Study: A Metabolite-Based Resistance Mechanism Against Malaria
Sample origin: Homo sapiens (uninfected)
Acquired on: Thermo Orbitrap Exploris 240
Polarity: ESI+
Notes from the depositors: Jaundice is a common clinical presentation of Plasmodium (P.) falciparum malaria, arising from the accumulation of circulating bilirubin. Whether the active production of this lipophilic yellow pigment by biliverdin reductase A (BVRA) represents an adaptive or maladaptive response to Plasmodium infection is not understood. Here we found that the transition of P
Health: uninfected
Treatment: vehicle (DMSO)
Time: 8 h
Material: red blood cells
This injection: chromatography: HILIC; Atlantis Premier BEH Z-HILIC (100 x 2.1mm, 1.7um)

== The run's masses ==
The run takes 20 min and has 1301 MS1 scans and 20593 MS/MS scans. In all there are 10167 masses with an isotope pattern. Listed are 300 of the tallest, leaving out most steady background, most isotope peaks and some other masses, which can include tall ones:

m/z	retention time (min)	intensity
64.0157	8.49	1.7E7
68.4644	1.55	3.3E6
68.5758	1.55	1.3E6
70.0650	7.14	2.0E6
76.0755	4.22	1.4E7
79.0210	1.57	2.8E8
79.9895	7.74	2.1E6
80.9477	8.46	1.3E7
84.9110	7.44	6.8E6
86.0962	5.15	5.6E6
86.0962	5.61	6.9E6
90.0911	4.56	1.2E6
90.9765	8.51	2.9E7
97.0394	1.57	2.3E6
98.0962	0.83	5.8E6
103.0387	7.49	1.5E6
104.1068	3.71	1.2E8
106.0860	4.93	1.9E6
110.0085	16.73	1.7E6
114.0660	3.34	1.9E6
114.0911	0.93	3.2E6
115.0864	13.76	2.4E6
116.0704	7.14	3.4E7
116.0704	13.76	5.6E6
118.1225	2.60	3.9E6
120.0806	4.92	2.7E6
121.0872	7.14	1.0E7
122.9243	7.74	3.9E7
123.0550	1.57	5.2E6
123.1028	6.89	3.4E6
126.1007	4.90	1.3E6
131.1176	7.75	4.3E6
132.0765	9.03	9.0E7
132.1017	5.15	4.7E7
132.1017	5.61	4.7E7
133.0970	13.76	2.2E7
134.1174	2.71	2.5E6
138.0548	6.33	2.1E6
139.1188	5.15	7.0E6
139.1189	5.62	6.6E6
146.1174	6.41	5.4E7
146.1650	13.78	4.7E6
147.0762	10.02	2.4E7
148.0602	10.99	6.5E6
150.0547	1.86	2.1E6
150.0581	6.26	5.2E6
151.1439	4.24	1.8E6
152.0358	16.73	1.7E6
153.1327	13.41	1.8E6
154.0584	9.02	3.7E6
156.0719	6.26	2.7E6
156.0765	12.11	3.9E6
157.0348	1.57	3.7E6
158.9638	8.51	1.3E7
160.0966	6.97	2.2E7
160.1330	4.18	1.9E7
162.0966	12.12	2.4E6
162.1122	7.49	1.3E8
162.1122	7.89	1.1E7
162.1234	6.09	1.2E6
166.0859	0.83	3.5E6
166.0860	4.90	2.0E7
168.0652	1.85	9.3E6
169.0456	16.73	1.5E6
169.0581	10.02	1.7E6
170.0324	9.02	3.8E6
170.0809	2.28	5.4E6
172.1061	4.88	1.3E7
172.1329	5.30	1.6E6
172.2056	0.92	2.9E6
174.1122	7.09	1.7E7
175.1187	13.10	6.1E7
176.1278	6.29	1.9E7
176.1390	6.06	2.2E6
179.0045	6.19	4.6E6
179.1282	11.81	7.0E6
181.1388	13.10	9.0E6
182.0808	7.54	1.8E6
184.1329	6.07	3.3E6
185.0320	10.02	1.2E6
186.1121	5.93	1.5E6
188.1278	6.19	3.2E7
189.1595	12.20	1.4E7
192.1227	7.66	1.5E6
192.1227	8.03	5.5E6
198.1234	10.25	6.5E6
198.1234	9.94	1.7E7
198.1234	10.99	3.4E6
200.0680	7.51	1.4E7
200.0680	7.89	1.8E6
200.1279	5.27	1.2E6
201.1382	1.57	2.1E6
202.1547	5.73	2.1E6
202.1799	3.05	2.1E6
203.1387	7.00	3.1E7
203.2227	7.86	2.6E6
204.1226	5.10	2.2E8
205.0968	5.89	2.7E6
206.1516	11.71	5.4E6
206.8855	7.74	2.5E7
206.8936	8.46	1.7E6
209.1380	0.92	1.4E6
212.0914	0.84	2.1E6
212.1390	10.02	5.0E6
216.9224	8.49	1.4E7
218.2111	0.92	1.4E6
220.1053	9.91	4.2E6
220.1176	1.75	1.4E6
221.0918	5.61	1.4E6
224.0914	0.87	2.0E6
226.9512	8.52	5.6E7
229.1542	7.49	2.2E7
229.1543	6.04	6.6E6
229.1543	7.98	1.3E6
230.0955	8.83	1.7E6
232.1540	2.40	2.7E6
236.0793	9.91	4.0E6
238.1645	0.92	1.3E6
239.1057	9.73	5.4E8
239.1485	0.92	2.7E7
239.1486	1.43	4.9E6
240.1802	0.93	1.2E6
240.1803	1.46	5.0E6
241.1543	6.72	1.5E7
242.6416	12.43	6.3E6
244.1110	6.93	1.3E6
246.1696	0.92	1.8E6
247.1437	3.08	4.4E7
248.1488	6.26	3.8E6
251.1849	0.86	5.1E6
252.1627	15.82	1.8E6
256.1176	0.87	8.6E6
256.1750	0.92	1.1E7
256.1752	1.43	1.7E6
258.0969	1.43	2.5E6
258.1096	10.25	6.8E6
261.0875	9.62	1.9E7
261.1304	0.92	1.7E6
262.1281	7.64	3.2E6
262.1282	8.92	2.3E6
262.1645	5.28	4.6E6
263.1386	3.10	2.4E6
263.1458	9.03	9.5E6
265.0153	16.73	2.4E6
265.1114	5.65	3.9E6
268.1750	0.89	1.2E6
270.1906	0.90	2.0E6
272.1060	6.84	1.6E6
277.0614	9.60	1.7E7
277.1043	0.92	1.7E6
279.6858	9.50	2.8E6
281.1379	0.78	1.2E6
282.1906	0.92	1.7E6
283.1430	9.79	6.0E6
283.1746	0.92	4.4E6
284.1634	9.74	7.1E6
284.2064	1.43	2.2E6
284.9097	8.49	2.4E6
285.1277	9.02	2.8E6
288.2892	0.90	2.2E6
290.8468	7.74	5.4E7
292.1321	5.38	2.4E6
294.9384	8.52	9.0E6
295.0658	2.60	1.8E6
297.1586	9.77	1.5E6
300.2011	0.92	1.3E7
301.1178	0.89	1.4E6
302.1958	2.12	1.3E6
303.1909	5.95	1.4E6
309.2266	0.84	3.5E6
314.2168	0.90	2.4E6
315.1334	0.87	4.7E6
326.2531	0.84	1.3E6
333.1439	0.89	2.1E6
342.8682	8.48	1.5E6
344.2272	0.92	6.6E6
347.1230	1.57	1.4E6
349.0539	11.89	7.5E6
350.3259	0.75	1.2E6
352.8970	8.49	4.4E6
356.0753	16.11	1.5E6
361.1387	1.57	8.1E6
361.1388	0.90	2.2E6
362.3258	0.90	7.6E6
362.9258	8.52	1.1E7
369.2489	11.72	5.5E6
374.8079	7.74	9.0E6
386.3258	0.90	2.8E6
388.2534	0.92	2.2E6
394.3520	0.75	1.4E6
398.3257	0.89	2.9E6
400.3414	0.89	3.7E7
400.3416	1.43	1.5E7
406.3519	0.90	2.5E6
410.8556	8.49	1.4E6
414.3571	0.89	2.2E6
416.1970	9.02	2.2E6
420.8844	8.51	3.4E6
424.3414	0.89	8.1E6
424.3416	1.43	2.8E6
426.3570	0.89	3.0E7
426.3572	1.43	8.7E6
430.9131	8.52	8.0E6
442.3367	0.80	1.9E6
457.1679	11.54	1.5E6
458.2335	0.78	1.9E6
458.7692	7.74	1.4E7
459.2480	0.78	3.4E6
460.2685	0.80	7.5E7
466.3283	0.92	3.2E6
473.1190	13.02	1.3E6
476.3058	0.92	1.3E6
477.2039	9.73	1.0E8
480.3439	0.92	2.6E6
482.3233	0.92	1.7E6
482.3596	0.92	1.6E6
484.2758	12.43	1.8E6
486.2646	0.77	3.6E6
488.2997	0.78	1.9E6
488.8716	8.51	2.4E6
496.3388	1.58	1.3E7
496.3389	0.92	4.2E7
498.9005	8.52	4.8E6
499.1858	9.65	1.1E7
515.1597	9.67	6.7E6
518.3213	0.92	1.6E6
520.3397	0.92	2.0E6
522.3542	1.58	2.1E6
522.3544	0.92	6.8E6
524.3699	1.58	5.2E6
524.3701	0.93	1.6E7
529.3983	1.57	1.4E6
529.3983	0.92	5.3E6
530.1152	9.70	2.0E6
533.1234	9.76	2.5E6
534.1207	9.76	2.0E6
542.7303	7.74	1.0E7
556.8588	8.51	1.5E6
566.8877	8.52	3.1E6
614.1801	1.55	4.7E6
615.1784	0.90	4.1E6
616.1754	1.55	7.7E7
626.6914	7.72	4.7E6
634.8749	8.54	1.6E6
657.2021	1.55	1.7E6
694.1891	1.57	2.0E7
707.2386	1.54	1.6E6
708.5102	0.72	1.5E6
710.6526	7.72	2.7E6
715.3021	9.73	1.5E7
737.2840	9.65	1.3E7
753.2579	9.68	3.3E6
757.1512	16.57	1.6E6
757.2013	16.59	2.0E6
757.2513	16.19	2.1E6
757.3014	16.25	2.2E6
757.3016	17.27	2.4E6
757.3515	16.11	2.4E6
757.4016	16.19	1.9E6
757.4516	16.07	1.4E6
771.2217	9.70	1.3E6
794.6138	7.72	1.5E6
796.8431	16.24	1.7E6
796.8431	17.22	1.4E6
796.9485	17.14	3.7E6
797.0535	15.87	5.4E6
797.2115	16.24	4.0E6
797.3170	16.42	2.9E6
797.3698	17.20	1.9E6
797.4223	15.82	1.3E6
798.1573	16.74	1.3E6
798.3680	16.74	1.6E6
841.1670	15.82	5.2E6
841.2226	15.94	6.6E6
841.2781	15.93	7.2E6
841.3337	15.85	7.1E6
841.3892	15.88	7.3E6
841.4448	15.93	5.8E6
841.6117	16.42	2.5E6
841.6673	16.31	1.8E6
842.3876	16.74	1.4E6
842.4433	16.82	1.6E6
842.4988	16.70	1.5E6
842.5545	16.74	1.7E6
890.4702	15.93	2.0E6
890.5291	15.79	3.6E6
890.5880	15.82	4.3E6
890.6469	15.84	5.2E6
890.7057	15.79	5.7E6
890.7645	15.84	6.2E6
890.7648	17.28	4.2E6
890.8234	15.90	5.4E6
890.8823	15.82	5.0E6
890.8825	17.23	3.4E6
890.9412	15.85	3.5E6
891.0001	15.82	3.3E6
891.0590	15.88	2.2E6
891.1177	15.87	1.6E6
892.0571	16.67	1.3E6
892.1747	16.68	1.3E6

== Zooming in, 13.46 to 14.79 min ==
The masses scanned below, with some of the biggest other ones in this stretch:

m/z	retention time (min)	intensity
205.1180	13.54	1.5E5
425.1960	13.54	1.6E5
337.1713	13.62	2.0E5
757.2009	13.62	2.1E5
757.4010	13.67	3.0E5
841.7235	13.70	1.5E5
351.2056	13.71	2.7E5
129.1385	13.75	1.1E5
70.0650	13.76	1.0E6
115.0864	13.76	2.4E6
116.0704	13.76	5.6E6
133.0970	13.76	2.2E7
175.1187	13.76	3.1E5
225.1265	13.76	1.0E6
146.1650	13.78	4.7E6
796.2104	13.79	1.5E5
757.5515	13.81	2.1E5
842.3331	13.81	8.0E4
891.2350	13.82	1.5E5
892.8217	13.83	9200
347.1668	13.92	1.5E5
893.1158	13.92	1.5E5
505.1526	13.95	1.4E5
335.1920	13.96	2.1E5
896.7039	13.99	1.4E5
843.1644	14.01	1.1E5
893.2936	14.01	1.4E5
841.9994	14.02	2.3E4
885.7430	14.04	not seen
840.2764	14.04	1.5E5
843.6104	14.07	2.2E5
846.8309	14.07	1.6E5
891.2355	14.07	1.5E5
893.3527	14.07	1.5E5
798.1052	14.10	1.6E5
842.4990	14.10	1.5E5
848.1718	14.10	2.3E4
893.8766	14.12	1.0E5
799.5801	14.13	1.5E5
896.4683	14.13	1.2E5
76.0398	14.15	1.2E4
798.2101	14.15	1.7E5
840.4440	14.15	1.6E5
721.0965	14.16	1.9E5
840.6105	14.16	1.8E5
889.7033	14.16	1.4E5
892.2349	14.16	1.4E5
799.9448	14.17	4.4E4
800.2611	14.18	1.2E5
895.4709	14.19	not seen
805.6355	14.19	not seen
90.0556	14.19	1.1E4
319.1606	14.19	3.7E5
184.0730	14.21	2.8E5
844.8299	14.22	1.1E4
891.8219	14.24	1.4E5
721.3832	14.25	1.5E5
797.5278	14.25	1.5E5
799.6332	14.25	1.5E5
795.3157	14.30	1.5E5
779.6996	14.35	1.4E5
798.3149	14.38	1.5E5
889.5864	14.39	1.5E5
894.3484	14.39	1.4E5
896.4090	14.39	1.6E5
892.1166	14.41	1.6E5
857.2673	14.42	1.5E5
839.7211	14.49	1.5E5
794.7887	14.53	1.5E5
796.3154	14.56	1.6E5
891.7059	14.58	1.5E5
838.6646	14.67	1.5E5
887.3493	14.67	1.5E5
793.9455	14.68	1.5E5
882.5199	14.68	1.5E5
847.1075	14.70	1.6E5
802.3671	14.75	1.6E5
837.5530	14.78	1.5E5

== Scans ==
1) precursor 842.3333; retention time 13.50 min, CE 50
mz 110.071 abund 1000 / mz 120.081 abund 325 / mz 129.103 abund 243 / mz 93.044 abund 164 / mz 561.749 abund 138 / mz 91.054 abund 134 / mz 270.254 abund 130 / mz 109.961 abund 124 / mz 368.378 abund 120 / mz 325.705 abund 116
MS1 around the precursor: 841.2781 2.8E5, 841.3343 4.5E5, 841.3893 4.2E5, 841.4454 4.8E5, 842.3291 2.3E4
Small ions: 120.081 C8H10N+, 110.071 C5H8N3+, 93.044 C5H5N2+. No formula scored well. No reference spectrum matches. The spectrum may be mixed.

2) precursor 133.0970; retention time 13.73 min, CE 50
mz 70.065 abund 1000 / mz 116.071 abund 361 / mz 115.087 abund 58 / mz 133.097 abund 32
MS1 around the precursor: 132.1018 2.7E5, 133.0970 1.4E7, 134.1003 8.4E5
Neutral losses: NH3 to 116.071. [M+H]+ of C5H12N2O2, probably Ornithine, NCCCC(N)C(=O)O.
Candidates for C5H12N2O2 [M+H]+, with the chance of each: 0.83 Ornithine, NCCCC(N)C(=O)O; 0.17 none of these

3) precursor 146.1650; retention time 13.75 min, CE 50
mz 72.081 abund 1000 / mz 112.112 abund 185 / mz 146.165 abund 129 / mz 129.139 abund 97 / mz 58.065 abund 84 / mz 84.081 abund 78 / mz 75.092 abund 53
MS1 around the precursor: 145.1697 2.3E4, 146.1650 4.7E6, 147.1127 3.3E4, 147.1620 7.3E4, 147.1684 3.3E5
Putatively spermidine (C7H19N3, [M+H]+): NCCCCNCCCN

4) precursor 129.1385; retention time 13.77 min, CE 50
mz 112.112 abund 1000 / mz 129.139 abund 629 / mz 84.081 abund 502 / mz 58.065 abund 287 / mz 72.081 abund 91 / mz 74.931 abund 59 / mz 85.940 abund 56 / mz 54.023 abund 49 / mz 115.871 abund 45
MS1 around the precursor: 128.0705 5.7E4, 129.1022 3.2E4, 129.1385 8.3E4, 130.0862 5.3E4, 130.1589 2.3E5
Elutes with scan 3, and together they fit one molecule, C7H19N3, as [M+H]+ there and [M+H-NH3]+ here. That would make the ion C7H17N2+.

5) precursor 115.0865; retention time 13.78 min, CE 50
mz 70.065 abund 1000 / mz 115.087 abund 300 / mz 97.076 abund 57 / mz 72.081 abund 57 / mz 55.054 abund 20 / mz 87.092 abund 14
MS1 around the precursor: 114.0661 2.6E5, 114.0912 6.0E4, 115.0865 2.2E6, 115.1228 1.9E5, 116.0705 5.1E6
Elutes with scan 2, and the two masses fit one molecule, C5H12N2O2, as [M+H]+ there and [M+H-H2O]+ here. That would make the ion C5H11N2O+.
Candidates, with the chance of each: 0.34 3-aminopiperidin-2-one, NC1CCCNC1=O as [M+H]+; 0.28 Ornithine, NCCCC(N)C(=O)O as [M+H-H2O]+; 0.07 prolinamide, NC(=O)C1CCCN1 as [M+H]+; 0.31 none of these

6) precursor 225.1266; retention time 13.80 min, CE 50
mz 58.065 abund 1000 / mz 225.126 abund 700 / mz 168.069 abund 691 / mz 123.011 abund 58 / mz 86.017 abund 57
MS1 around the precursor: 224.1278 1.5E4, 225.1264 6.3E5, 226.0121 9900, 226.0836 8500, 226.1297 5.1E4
Assigned product ions: 168.069 C5H14NO3S+, 58.065 C3H8N+. Ion formula C8H21N2O3S+; adduct and structure open.

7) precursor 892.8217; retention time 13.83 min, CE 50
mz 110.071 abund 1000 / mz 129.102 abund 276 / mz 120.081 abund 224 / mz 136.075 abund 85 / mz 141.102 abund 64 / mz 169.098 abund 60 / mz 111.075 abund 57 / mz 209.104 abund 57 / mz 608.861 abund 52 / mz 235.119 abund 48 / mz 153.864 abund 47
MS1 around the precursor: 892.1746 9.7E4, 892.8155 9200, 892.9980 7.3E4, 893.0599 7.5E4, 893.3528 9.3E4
Small ions: 141.102 C7H13N2O+, 136.075 C8H10NO+, 129.102 C6H13N2O+, 120.081 C8H10N+, 110.071 C5H8N3+. No formula scored well. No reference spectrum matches. The spectrum may be mixed.

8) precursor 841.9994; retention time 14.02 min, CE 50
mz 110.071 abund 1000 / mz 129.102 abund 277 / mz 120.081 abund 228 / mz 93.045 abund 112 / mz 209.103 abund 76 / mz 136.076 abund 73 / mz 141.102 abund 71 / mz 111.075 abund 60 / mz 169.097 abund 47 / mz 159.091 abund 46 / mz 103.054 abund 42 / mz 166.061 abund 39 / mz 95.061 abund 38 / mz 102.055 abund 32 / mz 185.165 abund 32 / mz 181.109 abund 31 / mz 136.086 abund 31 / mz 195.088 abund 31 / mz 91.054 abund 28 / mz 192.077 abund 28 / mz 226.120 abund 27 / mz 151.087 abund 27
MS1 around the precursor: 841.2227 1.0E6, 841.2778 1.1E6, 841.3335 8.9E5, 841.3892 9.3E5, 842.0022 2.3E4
Small ions: 136.076 C8H10NO+, 129.102 C6H13N2O+, 120.081 C8H10N+, 110.071 C5H8N3+, 93.045 C5H5N2+. No formula scored well. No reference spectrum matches. The spectrum may be mixed.

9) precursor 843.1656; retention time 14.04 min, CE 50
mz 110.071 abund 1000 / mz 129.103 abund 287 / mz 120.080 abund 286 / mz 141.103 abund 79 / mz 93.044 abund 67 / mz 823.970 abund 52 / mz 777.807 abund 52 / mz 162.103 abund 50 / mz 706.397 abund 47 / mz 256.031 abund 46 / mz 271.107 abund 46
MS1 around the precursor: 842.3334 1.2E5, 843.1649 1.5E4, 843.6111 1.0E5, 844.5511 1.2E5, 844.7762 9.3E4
Small ions: 129.103 C6H13N2O+, 120.080 C8H10N+, 110.071 C5H8N3+, 93.044 C5H5N2+. No formula scored well. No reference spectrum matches. The spectrum may be mixed.

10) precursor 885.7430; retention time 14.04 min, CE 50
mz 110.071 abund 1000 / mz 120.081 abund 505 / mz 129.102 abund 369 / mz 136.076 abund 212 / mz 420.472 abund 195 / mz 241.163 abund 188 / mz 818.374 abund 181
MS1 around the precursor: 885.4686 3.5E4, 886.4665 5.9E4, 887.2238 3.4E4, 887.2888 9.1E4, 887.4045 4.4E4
Small ions: 136.076 C8H10NO+, 129.102 C6H13N2O+, 120.081 C8H10N+, 110.071 C5H8N3+. No formula scored well. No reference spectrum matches.

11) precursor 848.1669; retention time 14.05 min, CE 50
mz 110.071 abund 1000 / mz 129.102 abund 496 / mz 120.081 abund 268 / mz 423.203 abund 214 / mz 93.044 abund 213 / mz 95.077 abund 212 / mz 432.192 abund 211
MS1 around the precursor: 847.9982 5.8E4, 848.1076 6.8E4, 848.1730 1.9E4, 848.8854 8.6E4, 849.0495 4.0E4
Small ions: 129.102 C6H13N2O+, 120.081 C8H10N+, 110.071 C5H8N3+, 93.044 C5H5N2+. No formula scored well. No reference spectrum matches. The spectrum may be mixed.

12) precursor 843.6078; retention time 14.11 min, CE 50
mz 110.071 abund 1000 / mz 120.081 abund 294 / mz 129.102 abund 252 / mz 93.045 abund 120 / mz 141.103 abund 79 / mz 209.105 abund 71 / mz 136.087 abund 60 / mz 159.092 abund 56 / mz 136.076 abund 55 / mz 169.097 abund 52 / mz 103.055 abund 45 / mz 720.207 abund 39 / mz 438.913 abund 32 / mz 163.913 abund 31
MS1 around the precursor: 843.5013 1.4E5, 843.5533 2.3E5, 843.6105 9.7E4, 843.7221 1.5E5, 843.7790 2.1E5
Small ions: 141.103 C7H13N2O+, 129.102 C6H13N2O+, 120.081 C8H10N+, 110.071 C5H8N3+, 93.045 C5H5N2+. No formula scored well. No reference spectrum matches. The spectrum may be mixed.

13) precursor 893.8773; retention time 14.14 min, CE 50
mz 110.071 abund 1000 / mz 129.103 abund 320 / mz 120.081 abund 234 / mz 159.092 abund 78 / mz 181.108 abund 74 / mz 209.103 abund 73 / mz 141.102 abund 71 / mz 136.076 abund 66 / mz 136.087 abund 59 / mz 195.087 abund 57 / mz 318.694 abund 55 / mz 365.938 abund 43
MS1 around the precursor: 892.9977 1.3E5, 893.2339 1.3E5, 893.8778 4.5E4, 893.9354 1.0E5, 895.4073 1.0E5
Small ions: 159.092 C10H11N2+, 141.102 C7H13N2O+, 129.103 C6H13N2O+, 120.081 C8H10N+, 110.071 C5H8N3+. No formula scored well. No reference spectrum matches. The spectrum may be mixed.

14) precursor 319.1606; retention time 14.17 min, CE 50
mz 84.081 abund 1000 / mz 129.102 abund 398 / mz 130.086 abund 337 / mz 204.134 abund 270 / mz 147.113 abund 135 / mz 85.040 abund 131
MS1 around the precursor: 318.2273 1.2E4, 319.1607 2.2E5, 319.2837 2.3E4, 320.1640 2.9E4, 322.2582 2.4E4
[M+H]+ of C12H22N4O6; a weak lead is aspartylglycyllysine, NCCCCC(NC(=O)CNC(=O)C(N)CC(=O)O)C(=O)O or something close to it.

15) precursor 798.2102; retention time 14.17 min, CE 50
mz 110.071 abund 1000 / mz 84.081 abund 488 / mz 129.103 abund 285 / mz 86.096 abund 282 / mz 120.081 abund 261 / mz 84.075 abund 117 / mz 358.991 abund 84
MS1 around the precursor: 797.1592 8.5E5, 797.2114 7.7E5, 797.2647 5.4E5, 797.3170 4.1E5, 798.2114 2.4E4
Small ions: 120.081 C8H10N+, 110.071 C5H8N3+, 86.096 C5H12N+, 84.081 C5H10N+. No formula scored well. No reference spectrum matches. The spectrum may be mixed.

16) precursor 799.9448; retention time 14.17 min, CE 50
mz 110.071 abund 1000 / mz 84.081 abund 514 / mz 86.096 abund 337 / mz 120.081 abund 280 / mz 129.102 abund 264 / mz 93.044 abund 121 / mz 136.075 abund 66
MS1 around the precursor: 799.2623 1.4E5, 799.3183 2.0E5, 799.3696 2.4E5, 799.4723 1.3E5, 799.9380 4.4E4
Small ions: 129.102 C6H13N2O+, 120.081 C8H10N+, 110.071 C5H8N3+, 86.096 C5H12N+, 84.081 C5H10N+. No formula scored well. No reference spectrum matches. The spectrum may be mixed.

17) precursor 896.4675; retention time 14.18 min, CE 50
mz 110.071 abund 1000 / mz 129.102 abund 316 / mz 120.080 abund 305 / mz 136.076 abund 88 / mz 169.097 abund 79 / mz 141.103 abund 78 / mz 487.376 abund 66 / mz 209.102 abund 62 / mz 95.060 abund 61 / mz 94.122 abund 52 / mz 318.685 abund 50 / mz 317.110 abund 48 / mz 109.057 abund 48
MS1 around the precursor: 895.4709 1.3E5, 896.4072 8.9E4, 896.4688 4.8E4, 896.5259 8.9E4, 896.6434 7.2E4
Small ions: 169.097 C8H13N2O2+, 136.076 C8H10NO+, 129.102 C6H13N2O+, 120.080 C8H10N+, 110.071 C5H8N3+. No formula scored well. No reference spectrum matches. The spectrum may be mixed.

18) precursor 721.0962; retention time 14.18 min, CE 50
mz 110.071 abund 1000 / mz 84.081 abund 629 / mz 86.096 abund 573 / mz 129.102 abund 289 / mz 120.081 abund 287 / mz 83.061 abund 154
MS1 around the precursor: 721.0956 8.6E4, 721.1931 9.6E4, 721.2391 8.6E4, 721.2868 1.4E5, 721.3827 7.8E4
Small ions: 129.102 C6H13N2O+, 120.081 C8H10N+, 110.071 C5H8N3+, 86.096 C5H12N+, 84.081 C5H10N+. No formula scored well. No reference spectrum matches. The spectrum may be mixed.

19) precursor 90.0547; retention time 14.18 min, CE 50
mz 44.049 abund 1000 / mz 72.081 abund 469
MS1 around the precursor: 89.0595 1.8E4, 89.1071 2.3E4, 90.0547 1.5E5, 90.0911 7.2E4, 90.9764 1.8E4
Neutral losses: CH2O2 to 44.049. Tentatively Alanine, CC(N)C(=O)O (C3H7NO2, [M+H]+).
Candidates for C3H7NO2 [M+H]+, with the chance of each: 0.50 Alanine, CC(N)C(=O)O; 0.13 Sarcosine, CNCC(=O)O; 0.37 none of these

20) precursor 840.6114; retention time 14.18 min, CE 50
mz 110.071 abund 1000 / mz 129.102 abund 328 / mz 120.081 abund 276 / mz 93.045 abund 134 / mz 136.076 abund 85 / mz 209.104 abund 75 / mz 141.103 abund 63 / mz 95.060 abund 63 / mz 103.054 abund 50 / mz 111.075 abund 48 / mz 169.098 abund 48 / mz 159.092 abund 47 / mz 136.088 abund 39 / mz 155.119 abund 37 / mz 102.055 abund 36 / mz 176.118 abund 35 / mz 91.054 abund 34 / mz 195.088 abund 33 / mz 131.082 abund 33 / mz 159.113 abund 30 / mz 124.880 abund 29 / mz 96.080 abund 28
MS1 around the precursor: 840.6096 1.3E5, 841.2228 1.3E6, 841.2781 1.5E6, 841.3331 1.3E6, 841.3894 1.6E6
Small ions: 136.076 C8H10NO+, 129.102 C6H13N2O+, 120.081 C8H10N+, 110.071 C5H8N3+, 93.045 C5H5N2+. No formula scored well. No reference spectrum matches. The spectrum may be mixed.

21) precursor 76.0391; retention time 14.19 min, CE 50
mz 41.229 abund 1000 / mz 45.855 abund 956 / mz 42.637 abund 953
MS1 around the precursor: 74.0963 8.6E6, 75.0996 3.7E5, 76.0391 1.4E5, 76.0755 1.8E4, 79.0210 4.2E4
Best ion formula, uncertain: C2H6NO2+. This scan alone may not settle the call. Some main peaks are unassigned, so the spectrum may be mixed.

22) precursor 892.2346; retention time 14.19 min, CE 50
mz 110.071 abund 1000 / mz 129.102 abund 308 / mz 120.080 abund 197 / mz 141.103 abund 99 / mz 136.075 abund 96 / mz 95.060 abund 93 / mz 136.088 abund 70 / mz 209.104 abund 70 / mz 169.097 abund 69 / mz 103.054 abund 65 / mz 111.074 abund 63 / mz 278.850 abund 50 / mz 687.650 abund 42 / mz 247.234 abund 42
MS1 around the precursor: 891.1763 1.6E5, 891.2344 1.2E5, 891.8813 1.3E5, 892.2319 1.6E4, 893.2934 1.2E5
Small ions: 169.097 C8H13N2O2+, 136.075 C8H10NO+, 129.102 C6H13N2O+, 110.071 C5H8N3+, 95.060 C5H7N2+. No formula scored well. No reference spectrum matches. The spectrum may be mixed.

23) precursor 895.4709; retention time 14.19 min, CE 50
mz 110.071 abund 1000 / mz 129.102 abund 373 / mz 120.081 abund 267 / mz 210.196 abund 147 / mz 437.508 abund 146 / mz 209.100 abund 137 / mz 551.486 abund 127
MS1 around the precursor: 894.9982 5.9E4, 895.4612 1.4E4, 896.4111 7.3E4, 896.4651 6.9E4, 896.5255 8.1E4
Small ions: 129.102 C6H13N2O+, 120.081 C8H10N+, 110.071 C5H8N3+. No formula scored well. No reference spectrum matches.

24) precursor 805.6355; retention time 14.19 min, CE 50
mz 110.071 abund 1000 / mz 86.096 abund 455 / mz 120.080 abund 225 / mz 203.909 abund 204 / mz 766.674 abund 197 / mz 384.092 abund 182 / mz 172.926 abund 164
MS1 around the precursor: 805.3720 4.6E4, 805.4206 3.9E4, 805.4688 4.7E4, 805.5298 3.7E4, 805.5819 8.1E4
Small ions: 120.080 C8H10N+, 110.071 C5H8N3+, 86.096 C5H12N+. No formula scored well. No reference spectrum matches.

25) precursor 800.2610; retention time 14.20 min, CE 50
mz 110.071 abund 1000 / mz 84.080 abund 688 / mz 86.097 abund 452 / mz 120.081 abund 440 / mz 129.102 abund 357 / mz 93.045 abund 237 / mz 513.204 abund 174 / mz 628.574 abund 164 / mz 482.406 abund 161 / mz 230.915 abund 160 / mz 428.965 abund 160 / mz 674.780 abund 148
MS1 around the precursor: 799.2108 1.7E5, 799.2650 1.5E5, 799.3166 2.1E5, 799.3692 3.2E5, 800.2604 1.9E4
Small ions: 129.102 C6H13N2O+, 120.081 C8H10N+, 110.071 C5H8N3+, 86.097 C5H12N+, 84.080 C5H10N+. No formula scored well. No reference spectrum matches. The spectrum may be mixed.

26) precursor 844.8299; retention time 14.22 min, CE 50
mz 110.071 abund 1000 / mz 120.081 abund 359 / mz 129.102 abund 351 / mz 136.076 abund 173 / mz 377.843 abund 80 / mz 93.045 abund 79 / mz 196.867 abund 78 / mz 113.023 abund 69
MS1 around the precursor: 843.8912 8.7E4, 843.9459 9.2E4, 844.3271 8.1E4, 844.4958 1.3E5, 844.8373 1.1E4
Small ions: 136.076 C8H10NO+, 129.102 C6H13N2O+, 120.081 C8H10N+, 110.071 C5H8N3+, 93.045 C5H5N2+. No formula scored well. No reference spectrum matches. The spectrum may be mixed.

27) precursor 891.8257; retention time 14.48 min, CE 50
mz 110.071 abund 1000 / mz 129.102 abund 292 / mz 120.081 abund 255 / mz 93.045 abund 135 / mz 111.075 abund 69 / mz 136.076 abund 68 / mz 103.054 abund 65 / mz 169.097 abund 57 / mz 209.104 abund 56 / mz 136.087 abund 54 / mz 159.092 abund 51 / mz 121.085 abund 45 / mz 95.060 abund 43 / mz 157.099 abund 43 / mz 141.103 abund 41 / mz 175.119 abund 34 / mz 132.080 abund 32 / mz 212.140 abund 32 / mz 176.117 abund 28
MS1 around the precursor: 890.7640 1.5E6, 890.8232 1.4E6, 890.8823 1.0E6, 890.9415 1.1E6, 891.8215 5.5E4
Small ions: 136.076 C8H10NO+, 129.102 C6H13N2O+, 120.081 C8H10N+, 110.071 C5H8N3+, 93.045 C5H5N2+. No formula scored well. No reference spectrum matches. The spectrum may be mixed.

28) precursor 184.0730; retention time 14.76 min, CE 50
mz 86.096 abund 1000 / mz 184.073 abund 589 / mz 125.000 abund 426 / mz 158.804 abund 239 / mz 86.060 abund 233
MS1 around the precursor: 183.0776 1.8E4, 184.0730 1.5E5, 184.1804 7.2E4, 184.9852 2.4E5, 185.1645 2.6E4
Ion formula C5H15NO4P+; adduct and structure open. Likely class: Organic phosphoric acids and derivatives.

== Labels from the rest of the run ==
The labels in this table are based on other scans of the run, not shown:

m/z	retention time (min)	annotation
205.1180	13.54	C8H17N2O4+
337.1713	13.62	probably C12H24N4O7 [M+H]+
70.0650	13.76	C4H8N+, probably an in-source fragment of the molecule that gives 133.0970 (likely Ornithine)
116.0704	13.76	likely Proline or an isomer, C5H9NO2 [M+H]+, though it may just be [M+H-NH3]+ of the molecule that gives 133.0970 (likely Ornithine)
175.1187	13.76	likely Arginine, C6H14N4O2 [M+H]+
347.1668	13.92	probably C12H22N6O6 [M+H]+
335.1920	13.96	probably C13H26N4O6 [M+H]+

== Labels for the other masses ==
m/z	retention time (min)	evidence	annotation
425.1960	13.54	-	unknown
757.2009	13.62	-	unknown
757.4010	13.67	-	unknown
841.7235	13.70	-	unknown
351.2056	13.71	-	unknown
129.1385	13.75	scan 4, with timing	probably [M+H-NH3]+ of the molecule that gives 146.1650 (putatively spermidine)
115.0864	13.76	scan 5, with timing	probably [M+H-H2O]+ of the molecule that gives 133.0970 (likely Ornithine)
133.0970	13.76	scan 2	likely Ornithine, C5H12N2O2 [M+H]+
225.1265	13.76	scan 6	C8H21N2O3S+
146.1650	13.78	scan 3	putatively spermidine, C7H19N3 [M+H]+
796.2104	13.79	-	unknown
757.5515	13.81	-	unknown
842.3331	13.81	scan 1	unknown
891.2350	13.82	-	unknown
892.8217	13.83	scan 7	unknown
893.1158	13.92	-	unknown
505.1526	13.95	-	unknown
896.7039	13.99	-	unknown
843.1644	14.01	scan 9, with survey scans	probably an isotope peak of 842.4990
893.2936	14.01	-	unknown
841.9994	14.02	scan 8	unknown
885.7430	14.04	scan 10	unknown
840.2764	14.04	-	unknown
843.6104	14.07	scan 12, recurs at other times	unknown (perhaps background, or a peak's tail)
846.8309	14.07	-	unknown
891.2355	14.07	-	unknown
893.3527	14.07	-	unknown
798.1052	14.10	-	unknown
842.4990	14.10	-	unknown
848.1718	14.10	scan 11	unknown
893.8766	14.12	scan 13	unknown
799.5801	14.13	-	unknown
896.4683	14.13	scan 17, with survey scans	probably an isotope peak of 895.4693
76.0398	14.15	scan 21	tentatively C2H6NO2+ (the spectrum may be mixed)
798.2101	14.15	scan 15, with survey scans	probably an isotope peak of 796.2103
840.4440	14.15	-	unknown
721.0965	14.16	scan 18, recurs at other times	unknown (perhaps background, or a peak's tail)
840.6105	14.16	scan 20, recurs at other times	unknown (perhaps background, or a peak's tail)
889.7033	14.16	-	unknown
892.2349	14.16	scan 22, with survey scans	probably an isotope peak of 891.2355
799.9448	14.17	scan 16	unknown
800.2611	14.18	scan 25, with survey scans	probably an isotope peak of 799.2637
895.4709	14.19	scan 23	unknown
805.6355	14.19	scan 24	unknown
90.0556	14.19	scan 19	tentatively Alanine, C3H7NO2 [M+H]+
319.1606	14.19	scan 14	tentatively aspartylglycyllysine or an isomer, C12H22N4O6 [M+H]+
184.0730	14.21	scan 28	C5H15NO4P+
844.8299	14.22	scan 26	unknown
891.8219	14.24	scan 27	unknown
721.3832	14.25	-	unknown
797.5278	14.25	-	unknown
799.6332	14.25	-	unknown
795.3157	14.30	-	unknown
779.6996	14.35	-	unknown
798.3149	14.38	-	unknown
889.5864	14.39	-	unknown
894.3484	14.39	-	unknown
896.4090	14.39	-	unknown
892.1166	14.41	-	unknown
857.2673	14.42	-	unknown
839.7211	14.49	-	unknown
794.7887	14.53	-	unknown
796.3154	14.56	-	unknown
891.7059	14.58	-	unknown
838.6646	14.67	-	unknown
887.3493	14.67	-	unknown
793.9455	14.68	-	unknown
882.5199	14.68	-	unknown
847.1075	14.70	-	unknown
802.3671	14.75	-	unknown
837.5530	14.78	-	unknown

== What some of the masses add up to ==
- At 13.76 min, 3 masses probably come from one molecule, likely Ornithine (C5H12N2O2): 133.0970 [M+H]+, 115.0864 [M+H-H2O]+ and 70.0650 fragment.
- At 13.78 min, 2 masses probably come from one molecule, putatively spermidine (C7H19N3): 146.1650 [M+H]+ and 129.1385 [M+H-NH3]+.